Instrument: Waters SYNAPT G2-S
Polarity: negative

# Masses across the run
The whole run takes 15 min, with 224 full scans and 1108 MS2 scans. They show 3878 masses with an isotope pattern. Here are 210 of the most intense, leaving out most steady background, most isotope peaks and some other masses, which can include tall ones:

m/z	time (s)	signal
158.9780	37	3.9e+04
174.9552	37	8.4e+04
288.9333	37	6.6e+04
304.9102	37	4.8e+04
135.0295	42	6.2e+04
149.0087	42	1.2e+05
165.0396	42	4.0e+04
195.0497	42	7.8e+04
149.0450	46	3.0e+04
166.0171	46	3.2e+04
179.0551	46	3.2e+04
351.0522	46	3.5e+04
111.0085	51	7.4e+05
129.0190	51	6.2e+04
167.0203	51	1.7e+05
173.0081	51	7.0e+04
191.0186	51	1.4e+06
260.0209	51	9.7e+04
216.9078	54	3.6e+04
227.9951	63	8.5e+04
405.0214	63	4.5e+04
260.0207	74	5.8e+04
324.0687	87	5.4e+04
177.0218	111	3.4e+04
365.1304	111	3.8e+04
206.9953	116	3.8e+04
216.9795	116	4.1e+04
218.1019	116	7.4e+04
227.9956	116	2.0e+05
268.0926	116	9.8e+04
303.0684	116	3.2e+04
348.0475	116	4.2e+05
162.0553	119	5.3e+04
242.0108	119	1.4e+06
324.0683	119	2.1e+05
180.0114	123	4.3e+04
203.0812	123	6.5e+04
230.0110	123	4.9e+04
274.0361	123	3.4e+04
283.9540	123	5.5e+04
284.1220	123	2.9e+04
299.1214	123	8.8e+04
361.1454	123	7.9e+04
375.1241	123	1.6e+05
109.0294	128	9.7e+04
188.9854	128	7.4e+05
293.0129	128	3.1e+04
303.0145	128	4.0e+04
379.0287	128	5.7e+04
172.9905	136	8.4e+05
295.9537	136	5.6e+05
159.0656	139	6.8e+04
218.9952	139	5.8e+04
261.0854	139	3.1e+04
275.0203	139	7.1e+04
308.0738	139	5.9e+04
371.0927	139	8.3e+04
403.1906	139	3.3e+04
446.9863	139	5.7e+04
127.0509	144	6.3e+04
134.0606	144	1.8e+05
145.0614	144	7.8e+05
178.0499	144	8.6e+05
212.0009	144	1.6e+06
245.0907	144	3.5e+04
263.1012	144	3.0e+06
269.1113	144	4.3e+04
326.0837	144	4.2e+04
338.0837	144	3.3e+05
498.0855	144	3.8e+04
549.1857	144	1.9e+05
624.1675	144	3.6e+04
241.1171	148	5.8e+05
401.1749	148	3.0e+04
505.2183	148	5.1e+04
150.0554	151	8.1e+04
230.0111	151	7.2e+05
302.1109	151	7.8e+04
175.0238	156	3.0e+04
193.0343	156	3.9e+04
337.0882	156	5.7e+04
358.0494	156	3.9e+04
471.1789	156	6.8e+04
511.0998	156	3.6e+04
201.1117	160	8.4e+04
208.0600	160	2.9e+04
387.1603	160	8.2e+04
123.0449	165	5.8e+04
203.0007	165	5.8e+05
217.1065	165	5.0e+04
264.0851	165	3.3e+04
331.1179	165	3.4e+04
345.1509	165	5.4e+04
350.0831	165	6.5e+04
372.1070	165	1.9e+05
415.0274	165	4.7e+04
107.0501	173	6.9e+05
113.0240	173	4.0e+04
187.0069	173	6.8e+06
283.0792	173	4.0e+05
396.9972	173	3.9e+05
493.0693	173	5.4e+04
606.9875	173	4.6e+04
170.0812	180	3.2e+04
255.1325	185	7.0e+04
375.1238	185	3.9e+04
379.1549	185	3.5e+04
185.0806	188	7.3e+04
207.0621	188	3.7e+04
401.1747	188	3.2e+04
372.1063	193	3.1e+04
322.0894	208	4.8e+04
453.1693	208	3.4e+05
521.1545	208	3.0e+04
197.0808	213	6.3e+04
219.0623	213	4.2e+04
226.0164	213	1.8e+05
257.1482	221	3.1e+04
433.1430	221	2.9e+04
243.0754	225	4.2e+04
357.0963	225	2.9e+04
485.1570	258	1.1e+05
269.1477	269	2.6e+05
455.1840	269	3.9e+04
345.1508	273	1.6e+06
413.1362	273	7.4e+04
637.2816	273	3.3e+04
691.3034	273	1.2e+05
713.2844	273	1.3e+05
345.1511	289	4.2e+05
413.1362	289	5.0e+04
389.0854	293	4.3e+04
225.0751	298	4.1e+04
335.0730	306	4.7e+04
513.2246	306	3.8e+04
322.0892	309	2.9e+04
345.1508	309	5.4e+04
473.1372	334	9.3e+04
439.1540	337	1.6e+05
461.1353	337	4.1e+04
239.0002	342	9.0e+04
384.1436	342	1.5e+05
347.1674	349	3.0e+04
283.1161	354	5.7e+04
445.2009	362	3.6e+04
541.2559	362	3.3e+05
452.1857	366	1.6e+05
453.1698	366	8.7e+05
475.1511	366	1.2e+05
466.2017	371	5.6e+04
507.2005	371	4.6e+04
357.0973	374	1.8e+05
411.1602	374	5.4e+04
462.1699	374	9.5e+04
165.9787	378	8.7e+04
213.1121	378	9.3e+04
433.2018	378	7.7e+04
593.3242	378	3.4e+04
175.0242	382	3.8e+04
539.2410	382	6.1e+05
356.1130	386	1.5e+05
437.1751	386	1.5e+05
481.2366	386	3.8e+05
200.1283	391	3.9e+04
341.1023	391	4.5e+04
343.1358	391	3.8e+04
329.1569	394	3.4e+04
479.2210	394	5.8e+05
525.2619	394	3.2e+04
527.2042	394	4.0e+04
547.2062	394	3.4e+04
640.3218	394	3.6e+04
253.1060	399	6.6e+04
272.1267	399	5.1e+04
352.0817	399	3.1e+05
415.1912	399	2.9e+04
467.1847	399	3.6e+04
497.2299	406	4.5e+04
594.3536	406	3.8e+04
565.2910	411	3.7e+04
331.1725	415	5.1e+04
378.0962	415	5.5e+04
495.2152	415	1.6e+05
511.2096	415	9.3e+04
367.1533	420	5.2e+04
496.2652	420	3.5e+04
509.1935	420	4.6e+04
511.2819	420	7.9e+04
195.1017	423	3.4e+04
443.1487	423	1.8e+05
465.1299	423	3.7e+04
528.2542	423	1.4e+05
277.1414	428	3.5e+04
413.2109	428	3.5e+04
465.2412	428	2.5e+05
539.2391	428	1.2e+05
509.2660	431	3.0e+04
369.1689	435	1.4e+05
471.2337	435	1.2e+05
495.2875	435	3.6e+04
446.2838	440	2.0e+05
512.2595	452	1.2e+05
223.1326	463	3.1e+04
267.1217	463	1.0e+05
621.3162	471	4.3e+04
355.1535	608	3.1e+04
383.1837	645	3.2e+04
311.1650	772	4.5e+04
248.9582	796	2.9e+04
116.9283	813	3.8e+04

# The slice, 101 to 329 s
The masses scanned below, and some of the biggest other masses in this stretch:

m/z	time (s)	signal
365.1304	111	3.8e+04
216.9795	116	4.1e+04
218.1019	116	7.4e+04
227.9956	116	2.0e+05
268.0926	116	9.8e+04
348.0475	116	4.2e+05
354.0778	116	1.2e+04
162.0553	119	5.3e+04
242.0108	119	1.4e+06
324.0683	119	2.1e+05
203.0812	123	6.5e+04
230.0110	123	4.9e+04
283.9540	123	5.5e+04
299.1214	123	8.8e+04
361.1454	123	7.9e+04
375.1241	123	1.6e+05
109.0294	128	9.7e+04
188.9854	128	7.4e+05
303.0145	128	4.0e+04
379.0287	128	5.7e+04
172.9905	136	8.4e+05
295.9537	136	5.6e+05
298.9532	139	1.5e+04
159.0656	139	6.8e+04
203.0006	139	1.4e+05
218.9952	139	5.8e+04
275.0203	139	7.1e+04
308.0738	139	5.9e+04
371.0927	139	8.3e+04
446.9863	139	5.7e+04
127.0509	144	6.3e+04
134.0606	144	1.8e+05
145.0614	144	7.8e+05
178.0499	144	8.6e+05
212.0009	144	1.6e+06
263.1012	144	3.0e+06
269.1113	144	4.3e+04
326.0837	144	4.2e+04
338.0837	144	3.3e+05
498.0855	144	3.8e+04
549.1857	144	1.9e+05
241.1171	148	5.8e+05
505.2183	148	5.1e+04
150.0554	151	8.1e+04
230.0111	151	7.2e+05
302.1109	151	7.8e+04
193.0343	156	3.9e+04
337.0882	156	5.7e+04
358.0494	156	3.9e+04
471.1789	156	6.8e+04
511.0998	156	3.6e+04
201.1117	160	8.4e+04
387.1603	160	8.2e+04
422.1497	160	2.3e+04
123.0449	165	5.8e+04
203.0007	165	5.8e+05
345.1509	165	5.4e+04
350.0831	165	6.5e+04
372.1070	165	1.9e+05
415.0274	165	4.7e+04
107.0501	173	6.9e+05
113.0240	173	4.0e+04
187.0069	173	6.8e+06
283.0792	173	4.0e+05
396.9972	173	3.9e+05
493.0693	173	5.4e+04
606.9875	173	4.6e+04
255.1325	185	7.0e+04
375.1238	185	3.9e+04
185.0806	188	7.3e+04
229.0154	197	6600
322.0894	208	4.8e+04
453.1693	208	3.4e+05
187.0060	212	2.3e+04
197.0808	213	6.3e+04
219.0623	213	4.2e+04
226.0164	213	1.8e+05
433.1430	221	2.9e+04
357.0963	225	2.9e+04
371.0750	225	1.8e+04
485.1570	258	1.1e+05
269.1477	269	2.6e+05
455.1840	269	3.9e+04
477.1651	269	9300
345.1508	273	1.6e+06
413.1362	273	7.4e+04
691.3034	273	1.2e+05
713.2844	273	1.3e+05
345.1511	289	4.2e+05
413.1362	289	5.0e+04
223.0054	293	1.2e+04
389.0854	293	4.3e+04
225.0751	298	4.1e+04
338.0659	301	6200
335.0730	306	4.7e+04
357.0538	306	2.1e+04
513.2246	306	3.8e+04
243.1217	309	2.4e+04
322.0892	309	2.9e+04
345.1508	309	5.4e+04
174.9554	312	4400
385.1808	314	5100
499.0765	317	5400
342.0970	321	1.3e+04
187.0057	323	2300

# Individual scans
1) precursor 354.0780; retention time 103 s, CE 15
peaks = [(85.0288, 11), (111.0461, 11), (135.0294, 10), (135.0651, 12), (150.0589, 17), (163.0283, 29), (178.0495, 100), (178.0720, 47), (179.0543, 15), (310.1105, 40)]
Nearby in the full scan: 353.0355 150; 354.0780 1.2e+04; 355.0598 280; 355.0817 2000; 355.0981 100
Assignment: No annotation.

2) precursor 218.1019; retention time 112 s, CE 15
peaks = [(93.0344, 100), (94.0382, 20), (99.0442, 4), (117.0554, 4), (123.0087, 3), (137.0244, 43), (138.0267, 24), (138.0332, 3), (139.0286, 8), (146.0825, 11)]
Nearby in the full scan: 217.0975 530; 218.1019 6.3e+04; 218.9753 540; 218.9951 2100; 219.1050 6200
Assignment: [M-H]- of C9H17NO5; best candidate, uncertain: pantothenic acid, CC(C)(CO)C(O)C(=O)NCCC(=O)O. A better scan would help confirm this.
Annotated peaks: 146.0825 = C6H12NO3- (C3H4O2 lost); 137.0244 = C7H5O3-; 117.0554 = C5H9O3- (C4H7NO2 lost); 93.0344 = C6H5O-
Possible structures for C9H17NO5 [M-H]- (probability): pantothenic acid, CC(C)(CO)C(O)C(=O)NCCC(=O)O 0.64; CC(C)(CO)C(O)C(=O)OCCC(N)=O 0.04; other 0.32

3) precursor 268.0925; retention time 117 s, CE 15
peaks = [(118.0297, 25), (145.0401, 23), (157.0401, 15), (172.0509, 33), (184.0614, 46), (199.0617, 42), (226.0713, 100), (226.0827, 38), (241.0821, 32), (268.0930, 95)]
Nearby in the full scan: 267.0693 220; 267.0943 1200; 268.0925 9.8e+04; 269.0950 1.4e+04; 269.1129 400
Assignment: Precursor loses HCN to 241.0821, C2H2O to 226.0827. Ranked ion formulas (unconfirmed): C11H14N3O5-, score 0.74. The first would be C11H15N3O5 as [M-H]-. Under C11H14N3O5-: fragments: 241.0821 C10H13N2O5-, 226.0827 C9H12N3O4-, 226.0713 C10H12NO5-, 199.0617 C9H11O5-, 184.0614 C8H10NO4-, 172.0509 C9H6N3O-, 157.0401 C9H5N2O-, 145.0401 C8H5N2O-, 118.0297 C7H4NO-.

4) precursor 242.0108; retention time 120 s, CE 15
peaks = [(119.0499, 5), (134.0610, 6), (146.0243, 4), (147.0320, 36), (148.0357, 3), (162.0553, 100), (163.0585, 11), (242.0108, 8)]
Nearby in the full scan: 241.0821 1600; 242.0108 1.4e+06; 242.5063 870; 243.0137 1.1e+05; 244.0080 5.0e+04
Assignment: Ion C9H8NO5S-, likely [M-H]- of C9H9NO5S; structure open.
Annotated peaks: 242.0108 = C9H8NO5S- precursor; 162.0553 = C9H8NO2- (SO3 lost); 134.0610 = C8H8NO- (CO4S lost); 119.0499 = C8H7O- (CHNO4S lost)
Possible structures for C9H9NO5S [M-H]- (probability): CC1C(=O)Nc2ccc(OS(=O)(=O)O)cc21 (in silico) 0.13; 1-methyl-5,6-dioxo-2,3-dihydroindole-2-sulfonic acid, CN1C2=CC(=O)C(=O)C=C2CC1S(=O)(=O)O 0.07; other 0.80

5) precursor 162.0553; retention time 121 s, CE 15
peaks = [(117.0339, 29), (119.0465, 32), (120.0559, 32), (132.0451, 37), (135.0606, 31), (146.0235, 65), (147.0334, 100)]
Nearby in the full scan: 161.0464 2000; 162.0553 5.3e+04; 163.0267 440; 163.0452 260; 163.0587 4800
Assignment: Elutes with scan 4, whose fragments include this mass, so it may be a piece formed before the scan. From this scan alone: Ion formula probably C9H8NO2-.
Annotated peaks: 132.0451 = C8H6NO- (CH2O lost); 117.0339 = C8H5O- (CH3NO lost)

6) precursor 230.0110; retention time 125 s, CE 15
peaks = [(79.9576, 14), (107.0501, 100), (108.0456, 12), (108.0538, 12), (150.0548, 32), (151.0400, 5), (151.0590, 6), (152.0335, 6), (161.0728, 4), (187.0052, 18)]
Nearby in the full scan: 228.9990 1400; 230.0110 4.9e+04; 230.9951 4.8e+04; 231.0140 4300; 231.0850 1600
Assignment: Ion C8H8NO5S-, likely [M-H]- of C8H9NO5S; structure open.
Annotated peaks: 151.0400 = C8H7O3- (HNO2S lost); 150.0548 = C8H8NO2- (SO3 lost); 108.0456 = C6H6NO- (C2H2O4S lost); 107.0501 = C7H7O- (CHNO4S lost)
Possible structures for C8H9NO5S [M-H]- (probability): NC(=O)Cc1cccc(OS(=O)(=O)O)c1 (in silico) 0.18; other 0.82

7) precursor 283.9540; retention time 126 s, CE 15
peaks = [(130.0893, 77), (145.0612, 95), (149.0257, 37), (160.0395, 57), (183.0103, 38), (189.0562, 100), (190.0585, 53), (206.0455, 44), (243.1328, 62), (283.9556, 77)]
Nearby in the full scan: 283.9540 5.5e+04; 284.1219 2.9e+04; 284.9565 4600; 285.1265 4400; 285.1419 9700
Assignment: Unknown.

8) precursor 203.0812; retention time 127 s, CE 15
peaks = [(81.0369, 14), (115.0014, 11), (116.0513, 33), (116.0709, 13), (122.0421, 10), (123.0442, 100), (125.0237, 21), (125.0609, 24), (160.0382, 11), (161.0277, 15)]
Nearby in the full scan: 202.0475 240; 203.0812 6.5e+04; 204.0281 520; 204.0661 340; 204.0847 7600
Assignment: Ranked ion formulas (unconfirmed): C11H11N2O2-, score 0.52. The first would be C11H12N2O2 as [M-H]-. Under C11H11N2O2-: fragments: 125.0609 C7H9O2-, 123.0442 C7H7O2-, 116.0513 C8H6N-.

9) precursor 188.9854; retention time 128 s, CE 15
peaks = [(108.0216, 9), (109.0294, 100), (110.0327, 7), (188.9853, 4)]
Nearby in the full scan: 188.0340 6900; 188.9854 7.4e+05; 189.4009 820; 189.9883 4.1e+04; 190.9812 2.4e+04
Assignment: Ion C6H5O5S-, likely [M-H]- of C6H6O5S; structure open.
Annotated peaks: 188.9853 = C6H5O5S- precursor; 109.0294 = C6H5O2- (SO3 lost)
Possible structures for C6H6O5S [M-H]- (probability): Quinol sulfate, O=S(=O)(O)Oc1ccc(O)cc1 0.19; Dobesilic acid, O=S(=O)(O)c1cc(O)ccc1O 0.09; resorcinol sulfate, O=S(=O)(O)Oc1cccc(O)c1 0.06; other 0.66

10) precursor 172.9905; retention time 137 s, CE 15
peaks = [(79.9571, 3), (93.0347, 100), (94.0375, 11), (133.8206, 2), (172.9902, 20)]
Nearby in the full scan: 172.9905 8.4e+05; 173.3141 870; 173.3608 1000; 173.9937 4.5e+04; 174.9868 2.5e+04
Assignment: Ion formula C6H5O4S-; adduct and structure open.
Annotated peaks: 172.9902 = C6H5O4S- precursor; 93.0347 = C6H5O- (SO3 lost)

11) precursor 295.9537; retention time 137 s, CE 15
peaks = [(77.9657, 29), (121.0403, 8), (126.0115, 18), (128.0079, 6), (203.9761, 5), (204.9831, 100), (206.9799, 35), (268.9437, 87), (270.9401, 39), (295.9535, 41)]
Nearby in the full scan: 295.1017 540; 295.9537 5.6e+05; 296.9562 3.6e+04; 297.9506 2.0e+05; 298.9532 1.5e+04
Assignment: C7H8ClN3O4S2, seen as [M-H]-; assigned to Hydrochlorothiazide, NS(=O)(=O)c1cc2c(cc1Cl)NCNS2(=O)=O.
Annotated peaks: 206.9799 = C6H7O4S2- (CClN3 lost); 204.9831 = C6H6ClN2O2S- (CHNO2S lost); 126.0115 = C6H5ClN- (CH2N2O4S2 lost); 121.0403 = C6H5N2O- (CH2ClNO3S2 lost)
Possible structures for C7H8ClN3O4S2 [M-H]- (probability): Hydrochlorothiazide, NS(=O)(=O)c1cc2c(cc1Cl)NCNS2(=O)=O 1.00; other 0.00

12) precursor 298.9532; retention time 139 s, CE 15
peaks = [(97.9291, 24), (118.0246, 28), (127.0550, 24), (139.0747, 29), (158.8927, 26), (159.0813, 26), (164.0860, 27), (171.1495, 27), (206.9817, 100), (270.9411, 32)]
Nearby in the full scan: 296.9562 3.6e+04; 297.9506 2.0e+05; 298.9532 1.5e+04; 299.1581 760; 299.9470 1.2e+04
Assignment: Not annotated.

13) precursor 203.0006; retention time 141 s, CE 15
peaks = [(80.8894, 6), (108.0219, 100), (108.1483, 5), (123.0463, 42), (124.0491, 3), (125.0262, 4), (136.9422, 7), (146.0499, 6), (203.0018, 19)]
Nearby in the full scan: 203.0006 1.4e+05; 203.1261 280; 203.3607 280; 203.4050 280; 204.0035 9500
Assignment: Ion C7H7O5S-, likely [M-H]- of C7H8O5S; structure open.
Annotated peaks: 203.0018 = C7H7O5S- precursor; 123.0463 = C7H7O2- (SO3 lost)
Possible structures for C7H8O5S [M-H]- (probability): 2-Methoxyphenol sulfate, COc1ccccc1OS(=O)(=O)O 0.12; 3-Methoxyphenol sulfate, COc1cccc(OS(=O)(=O)O)c1 0.03; other 0.85

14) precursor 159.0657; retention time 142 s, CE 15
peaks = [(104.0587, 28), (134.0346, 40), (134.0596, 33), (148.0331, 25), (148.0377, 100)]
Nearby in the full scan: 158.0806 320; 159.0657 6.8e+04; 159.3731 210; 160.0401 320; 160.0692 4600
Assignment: Ion formula probably C7H11O4-. Some main peaks are unassigned, so the spectrum may be mixed.

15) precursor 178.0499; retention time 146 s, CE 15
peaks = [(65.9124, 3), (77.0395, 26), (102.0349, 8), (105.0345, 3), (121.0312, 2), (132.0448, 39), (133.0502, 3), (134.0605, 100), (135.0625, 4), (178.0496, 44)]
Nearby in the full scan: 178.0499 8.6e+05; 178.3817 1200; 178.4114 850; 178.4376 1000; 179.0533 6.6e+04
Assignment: Ion formula C9H8NO3-; adduct and structure open.
Annotated peaks: 178.0496 = C9H8NO3- precursor; 134.0605 = C8H8NO- (CO2 lost); 132.0448 = C8H6NO- (CH2O2 lost); 102.0349 = C7H4N- (C2H4O3 lost); 77.0395 = C6H5- (C3H3NO3 lost)

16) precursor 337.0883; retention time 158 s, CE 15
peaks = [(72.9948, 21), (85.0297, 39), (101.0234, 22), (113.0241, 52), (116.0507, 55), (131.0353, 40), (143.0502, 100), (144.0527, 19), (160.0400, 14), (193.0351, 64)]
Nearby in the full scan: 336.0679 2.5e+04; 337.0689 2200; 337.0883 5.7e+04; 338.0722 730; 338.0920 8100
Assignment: Ranked ion formulas (unconfirmed): C11H17N2O10-, score 0.49.

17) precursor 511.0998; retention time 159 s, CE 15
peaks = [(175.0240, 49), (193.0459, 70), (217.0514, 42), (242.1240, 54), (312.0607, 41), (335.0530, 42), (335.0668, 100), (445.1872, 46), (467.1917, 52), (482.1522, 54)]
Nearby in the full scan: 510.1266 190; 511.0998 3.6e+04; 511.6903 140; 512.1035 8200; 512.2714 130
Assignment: Precursor loses C6H8O6 to 335.0668.

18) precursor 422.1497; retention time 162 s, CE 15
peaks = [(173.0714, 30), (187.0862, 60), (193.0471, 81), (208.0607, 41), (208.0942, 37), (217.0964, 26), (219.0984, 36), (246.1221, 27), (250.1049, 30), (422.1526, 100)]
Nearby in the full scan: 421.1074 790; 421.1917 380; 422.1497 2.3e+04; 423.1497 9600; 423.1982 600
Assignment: No annotation.

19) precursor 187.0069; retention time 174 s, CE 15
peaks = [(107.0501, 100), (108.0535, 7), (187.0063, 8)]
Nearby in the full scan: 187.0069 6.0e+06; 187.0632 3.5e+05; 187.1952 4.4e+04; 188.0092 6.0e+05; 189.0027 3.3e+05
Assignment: Ion formula C7H7O4S-; adduct and structure open.
Annotated peaks: 187.0063 = C7H7O4S- precursor; 107.0501 = C7H7O- (SO3 lost)

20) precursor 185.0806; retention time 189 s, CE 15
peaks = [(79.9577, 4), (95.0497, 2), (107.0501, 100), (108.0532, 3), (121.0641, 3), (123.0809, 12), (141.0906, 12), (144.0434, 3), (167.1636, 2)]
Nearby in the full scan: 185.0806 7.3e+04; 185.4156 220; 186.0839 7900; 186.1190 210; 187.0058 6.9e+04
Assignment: Ion C9H13O4-, likely [M-H]- of C9H14O4; structure open.
Annotated peaks: 123.0809 = C8H11O- (CH2O3 lost); 107.0501 = C7H7O- (C2H6O3 lost)
Possible structures for C9H14O4 [M-H]- (probability): 1,1-Cyclopentanediacetic acid, O=C(O)CC1(CC(=O)O)CCCC1 0.06; 2-[3-(carboxymethyl)cyclopentyl]acetic acid, O=C(O)CC1CCC(CC(=O)O)C1 0.04; other 0.90

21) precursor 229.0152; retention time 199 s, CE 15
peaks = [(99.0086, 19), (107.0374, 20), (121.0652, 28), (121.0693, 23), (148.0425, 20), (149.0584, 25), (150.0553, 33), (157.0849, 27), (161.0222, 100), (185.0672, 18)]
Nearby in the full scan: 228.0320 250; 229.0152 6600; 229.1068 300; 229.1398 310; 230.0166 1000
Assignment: Ion formula probably C9H9O5S-. A better scan would help confirm this. Some main peaks are unassigned, so the spectrum may be mixed.

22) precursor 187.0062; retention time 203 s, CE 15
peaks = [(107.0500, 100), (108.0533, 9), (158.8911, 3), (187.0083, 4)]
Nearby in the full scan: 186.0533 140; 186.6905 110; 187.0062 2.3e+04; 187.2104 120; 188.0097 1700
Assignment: Ion C7H7O4S-, likely [M-H]- of C7H8O4S; structure open.
Annotated peaks: 187.0083 = C7H7O4S- precursor; 107.0500 = C7H7O- (SO3 lost)
Possible structures for C7H8O4S [M-H]- (probability): (3-methylphenyl) hydrogen sulfate, Cc1cccc(OS(=O)(=O)O)c1 0.12; o-cresol sulfate, Cc1ccccc1OS(=O)(=O)O 0.08; p-Cresol sulfate, Cc1ccc(OS(=O)(=O)O)cc1 0.07; other 0.73

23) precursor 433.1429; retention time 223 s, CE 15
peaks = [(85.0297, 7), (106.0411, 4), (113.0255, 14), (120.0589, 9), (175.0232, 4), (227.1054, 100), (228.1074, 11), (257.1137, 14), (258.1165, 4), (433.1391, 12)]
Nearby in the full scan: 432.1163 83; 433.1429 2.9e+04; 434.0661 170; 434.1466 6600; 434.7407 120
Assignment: Precursor loses C6H8O6 to 257.1137. Ranked ion formulas (unconfirmed): C21H25N2O6S-, score 0.35.

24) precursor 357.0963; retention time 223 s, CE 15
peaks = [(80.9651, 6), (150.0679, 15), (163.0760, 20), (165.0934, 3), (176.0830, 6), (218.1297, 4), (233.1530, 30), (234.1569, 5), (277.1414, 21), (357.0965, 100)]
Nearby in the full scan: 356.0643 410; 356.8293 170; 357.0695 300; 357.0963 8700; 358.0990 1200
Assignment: Precursor loses SO3 to 277.1414.

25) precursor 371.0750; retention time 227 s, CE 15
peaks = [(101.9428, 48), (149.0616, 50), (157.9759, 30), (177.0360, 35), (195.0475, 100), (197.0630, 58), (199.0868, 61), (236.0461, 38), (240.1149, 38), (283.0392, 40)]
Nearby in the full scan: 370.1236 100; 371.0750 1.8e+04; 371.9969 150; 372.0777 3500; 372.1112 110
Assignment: Unknown.

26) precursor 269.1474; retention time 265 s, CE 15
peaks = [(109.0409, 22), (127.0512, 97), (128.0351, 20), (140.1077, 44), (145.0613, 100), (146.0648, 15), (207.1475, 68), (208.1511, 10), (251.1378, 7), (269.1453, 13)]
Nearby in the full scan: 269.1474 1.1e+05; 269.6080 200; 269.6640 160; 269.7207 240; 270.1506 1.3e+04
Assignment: Ion C13H21N2O4-, likely [M-H]- of C13H22N2O4; structure open.
Annotated peaks: 145.0613 = C5H9N2O3- (C8H12O lost); 140.1077 = C8H14NO- (C5H7NO3 lost); 128.0351 = C5H6NO3- (C8H15NO lost); 127.0512 = C5H7N2O2- (C8H14O2 lost); 109.0409 = C5H5N2O- (C8H16O3 lost)

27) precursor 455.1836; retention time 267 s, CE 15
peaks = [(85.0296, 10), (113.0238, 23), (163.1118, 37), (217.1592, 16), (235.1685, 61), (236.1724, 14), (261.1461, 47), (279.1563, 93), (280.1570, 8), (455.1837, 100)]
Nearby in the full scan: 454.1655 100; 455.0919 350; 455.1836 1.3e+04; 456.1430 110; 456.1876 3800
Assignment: Ranked ion formulas (unconfirmed): C24H27N2O7-, score 0.37; C21H31N2O7S-, score 0.08.

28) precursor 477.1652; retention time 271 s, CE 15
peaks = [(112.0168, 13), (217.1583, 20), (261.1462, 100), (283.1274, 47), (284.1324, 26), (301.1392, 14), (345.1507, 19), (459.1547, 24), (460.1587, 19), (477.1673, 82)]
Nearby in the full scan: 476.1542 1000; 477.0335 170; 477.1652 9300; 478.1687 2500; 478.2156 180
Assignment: Precursor loses H2O to 459.1547. Ranked ion formulas (unconfirmed): C19H30N2O10P-, score 0.12.

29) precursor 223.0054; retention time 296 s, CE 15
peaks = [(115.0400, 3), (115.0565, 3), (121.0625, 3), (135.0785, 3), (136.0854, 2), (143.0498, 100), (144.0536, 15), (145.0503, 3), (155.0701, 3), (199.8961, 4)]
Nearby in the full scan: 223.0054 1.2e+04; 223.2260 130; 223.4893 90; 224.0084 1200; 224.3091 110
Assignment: Ion formula probably C8H8NaO4S-. This ion alone may not settle the call. Some main peaks are unassigned, so the spectrum may be mixed.

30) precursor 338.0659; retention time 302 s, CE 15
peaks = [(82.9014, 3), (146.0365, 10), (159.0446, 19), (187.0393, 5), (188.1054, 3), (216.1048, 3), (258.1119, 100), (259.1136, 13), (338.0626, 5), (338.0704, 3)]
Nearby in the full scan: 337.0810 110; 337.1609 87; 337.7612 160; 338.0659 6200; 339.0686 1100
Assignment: Ranked ion formulas (unconfirmed): C10H16N3O8S-, score 0.22.

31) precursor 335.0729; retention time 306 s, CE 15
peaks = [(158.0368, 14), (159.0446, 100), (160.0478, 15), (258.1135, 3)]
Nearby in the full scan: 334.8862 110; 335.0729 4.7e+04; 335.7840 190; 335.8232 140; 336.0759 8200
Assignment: Ranked ion formulas (unconfirmed): C11H15N2O10-, score 0.65; C13H20O6PS-, score 0.24. The first would be C11H16N2O10 as [M-H]-.

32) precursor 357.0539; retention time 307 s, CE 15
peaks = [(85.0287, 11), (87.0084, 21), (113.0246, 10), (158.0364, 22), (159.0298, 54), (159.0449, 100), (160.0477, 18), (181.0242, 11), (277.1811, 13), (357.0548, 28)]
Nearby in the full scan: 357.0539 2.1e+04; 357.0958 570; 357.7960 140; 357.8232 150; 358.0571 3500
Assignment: Precursor loses C6H8O6 to 181.0242.

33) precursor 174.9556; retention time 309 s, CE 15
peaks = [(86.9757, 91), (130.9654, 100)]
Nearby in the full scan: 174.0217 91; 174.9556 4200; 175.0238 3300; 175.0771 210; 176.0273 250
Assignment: Ion formula CH5O6P2-; adduct and structure open. A better scan would help confirm this. The spectrum may be mixed.

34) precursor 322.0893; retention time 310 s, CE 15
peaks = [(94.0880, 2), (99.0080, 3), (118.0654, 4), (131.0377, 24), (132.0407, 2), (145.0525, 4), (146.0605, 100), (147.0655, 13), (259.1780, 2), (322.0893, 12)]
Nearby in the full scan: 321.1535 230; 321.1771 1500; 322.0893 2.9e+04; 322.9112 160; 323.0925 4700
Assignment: Ion C15H16NO7-, likely [M-H]- of C15H17NO7; structure open.
Annotated peaks: 146.0605 = C9H8NO- (C6H8O6 lost); 118.0654 = C8H8N-

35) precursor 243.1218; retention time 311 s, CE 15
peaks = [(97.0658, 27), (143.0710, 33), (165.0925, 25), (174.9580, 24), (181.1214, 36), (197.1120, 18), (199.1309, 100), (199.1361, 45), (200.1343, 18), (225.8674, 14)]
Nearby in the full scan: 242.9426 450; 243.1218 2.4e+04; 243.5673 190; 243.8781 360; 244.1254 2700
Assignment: Ion formula C12H19O5-; adduct and structure open. A better scan would help confirm this.

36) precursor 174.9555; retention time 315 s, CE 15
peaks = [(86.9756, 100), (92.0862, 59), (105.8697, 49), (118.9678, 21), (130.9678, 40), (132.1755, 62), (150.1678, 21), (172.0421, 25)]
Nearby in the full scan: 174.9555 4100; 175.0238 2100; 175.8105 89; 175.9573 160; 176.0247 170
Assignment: Ion formula CH5O6P2-; adduct and structure open. A better scan would help confirm this. Some main peaks are unassigned, so the spectrum may be mixed.

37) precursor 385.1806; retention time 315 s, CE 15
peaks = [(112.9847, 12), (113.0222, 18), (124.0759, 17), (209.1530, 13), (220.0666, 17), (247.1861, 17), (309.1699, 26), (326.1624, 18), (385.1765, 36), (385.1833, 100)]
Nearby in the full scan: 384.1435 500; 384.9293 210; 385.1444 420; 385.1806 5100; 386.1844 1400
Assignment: Unassigned.

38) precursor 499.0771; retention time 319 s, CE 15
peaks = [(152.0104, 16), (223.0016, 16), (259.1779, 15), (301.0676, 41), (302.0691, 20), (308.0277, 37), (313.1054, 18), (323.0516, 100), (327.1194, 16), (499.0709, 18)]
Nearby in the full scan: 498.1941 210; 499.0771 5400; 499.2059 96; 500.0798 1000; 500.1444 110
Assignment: No annotation.

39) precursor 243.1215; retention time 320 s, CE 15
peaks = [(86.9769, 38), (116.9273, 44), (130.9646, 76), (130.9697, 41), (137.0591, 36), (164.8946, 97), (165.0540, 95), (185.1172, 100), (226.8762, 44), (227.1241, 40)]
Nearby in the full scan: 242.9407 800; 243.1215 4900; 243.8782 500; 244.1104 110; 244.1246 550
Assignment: Ion formula C12H19O5-; adduct and structure open. A better scan would help confirm this. Some main peaks are unassigned, so the spectrum may be mixed.

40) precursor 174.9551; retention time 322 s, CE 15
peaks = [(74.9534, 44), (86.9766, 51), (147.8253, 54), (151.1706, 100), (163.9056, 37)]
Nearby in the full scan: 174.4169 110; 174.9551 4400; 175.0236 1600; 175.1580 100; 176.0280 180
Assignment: Ion formula CH5O6P2-; adduct and structure open. A better scan would help confirm this. Some main peaks are unassigned, so the spectrum may be mixed.

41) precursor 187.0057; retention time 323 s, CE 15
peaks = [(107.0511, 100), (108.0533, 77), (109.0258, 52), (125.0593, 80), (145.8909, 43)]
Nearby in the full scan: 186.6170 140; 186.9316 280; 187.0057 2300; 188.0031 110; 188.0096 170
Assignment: Ion formula probably C7H7O4S-. Some main peaks are unassigned, so the spectrum may be mixed.

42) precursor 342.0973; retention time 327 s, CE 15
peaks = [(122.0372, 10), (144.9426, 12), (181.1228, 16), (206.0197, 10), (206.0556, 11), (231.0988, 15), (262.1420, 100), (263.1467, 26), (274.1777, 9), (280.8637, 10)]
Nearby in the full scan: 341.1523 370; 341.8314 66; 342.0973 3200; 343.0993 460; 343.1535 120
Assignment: Precursor loses SO3 to 262.1420.

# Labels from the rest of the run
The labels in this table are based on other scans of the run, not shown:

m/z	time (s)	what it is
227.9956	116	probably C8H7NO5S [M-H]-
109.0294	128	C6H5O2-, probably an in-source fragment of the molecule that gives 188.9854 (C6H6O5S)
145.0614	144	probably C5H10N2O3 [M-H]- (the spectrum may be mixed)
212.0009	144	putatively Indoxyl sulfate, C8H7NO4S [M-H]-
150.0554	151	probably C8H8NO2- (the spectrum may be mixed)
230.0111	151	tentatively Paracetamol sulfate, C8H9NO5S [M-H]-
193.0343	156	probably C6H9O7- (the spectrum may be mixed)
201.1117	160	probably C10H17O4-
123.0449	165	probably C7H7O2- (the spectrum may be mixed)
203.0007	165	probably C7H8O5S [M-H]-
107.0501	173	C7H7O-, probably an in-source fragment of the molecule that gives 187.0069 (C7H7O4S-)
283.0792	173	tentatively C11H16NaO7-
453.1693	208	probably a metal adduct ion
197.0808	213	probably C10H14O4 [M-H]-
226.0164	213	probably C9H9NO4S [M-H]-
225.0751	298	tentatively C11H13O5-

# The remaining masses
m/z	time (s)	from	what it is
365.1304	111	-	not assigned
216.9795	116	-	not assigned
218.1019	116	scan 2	tentatively pantothenic acid, C9H17NO5 [M-H]-
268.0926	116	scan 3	not assigned
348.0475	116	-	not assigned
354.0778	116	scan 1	not assigned
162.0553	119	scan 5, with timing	C9H8NO2-, probably an in-source fragment of the molecule that gives 242.0108 (C9H9NO5S)
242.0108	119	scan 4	probably C9H9NO5S [M-H]-
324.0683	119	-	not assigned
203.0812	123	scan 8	not assigned
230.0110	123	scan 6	probably C8H9NO5S [M-H]-
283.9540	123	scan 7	not assigned
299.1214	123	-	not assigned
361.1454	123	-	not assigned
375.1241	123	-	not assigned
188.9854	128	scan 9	probably C6H6O5S [M-H]-
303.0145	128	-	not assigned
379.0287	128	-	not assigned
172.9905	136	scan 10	C6H5O4S-
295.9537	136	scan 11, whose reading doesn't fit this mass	not assigned
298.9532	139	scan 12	not assigned
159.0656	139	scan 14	tentatively C7H11O4- (the spectrum may be mixed)
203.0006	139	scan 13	probably C7H8O5S [M-H]-
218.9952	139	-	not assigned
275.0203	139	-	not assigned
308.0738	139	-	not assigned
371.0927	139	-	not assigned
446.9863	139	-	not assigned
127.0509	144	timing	probably [M-H-H2O]- of the molecule that gives 145.0614 (C5H10N2O3)
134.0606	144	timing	probably an in-source fragment of the molecule that gives 178.0499 (C9H8NO3-)
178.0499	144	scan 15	C9H8NO3-
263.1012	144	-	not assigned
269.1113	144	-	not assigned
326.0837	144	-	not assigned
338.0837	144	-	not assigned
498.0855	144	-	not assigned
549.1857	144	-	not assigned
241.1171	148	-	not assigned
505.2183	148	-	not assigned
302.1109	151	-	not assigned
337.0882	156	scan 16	not assigned
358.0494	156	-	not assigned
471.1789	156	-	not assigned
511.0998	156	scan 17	not assigned
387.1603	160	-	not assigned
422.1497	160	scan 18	not assigned
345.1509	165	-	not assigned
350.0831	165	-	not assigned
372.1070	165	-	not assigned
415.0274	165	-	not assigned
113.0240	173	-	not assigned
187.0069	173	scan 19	C7H7O4S-
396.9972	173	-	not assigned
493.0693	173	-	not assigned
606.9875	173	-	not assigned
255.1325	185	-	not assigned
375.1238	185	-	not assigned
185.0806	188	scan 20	probably C9H14O4 [M-H]-
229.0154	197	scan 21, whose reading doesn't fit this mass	not assigned
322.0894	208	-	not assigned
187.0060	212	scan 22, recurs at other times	probably C7H8O4S [M-H]- (perhaps background, or a peak's tail)
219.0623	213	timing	probably [M+Na-2H]- of the molecule that gives 197.0808 (C10H14O4)
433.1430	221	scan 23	not assigned
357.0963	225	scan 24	not assigned
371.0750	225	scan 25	not assigned
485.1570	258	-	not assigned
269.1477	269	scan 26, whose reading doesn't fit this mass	not assigned
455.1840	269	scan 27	not assigned
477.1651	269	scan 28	not assigned
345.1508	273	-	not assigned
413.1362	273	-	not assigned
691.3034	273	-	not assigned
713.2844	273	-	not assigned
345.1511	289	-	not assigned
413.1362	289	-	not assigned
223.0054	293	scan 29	tentatively C8H8NaO4S- (the spectrum may be mixed)
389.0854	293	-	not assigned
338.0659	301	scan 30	not assigned
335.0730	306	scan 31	not assigned
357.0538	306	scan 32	not assigned
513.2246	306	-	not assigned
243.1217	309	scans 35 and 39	probably C12H19O5-
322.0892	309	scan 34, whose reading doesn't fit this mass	not assigned
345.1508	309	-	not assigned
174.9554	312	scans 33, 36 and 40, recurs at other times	probably CH5O6P2- (the spectrum may be mixed) (perhaps background, or a peak's tail)
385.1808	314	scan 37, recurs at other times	not assigned (perhaps background, or a peak's tail)
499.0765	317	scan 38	not assigned
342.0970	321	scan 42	not assigned
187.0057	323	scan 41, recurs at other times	tentatively C7H7O4S- (the spectrum may be mixed) (perhaps background, or a peak's tail)

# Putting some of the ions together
- At 119 s, 2 masses probably come from one molecule, C9H9NO5S: 242.0108 [M-H]- and 162.0553 fragment.
- At 128 s, 2 masses probably come from one molecule, C6H6O5S: 188.9854 [M-H]- and 109.0294 fragment.
- At 144 s, 2 masses probably come from one molecule, C5H10N2O3: 145.0614 [M-H]- and 127.0509 [M-H-H2O]-.
- At 213 s, 2 masses probably come from one molecule, C10H14O4: 197.0808 [M-H]- and 219.0623 [M+Na-2H]-.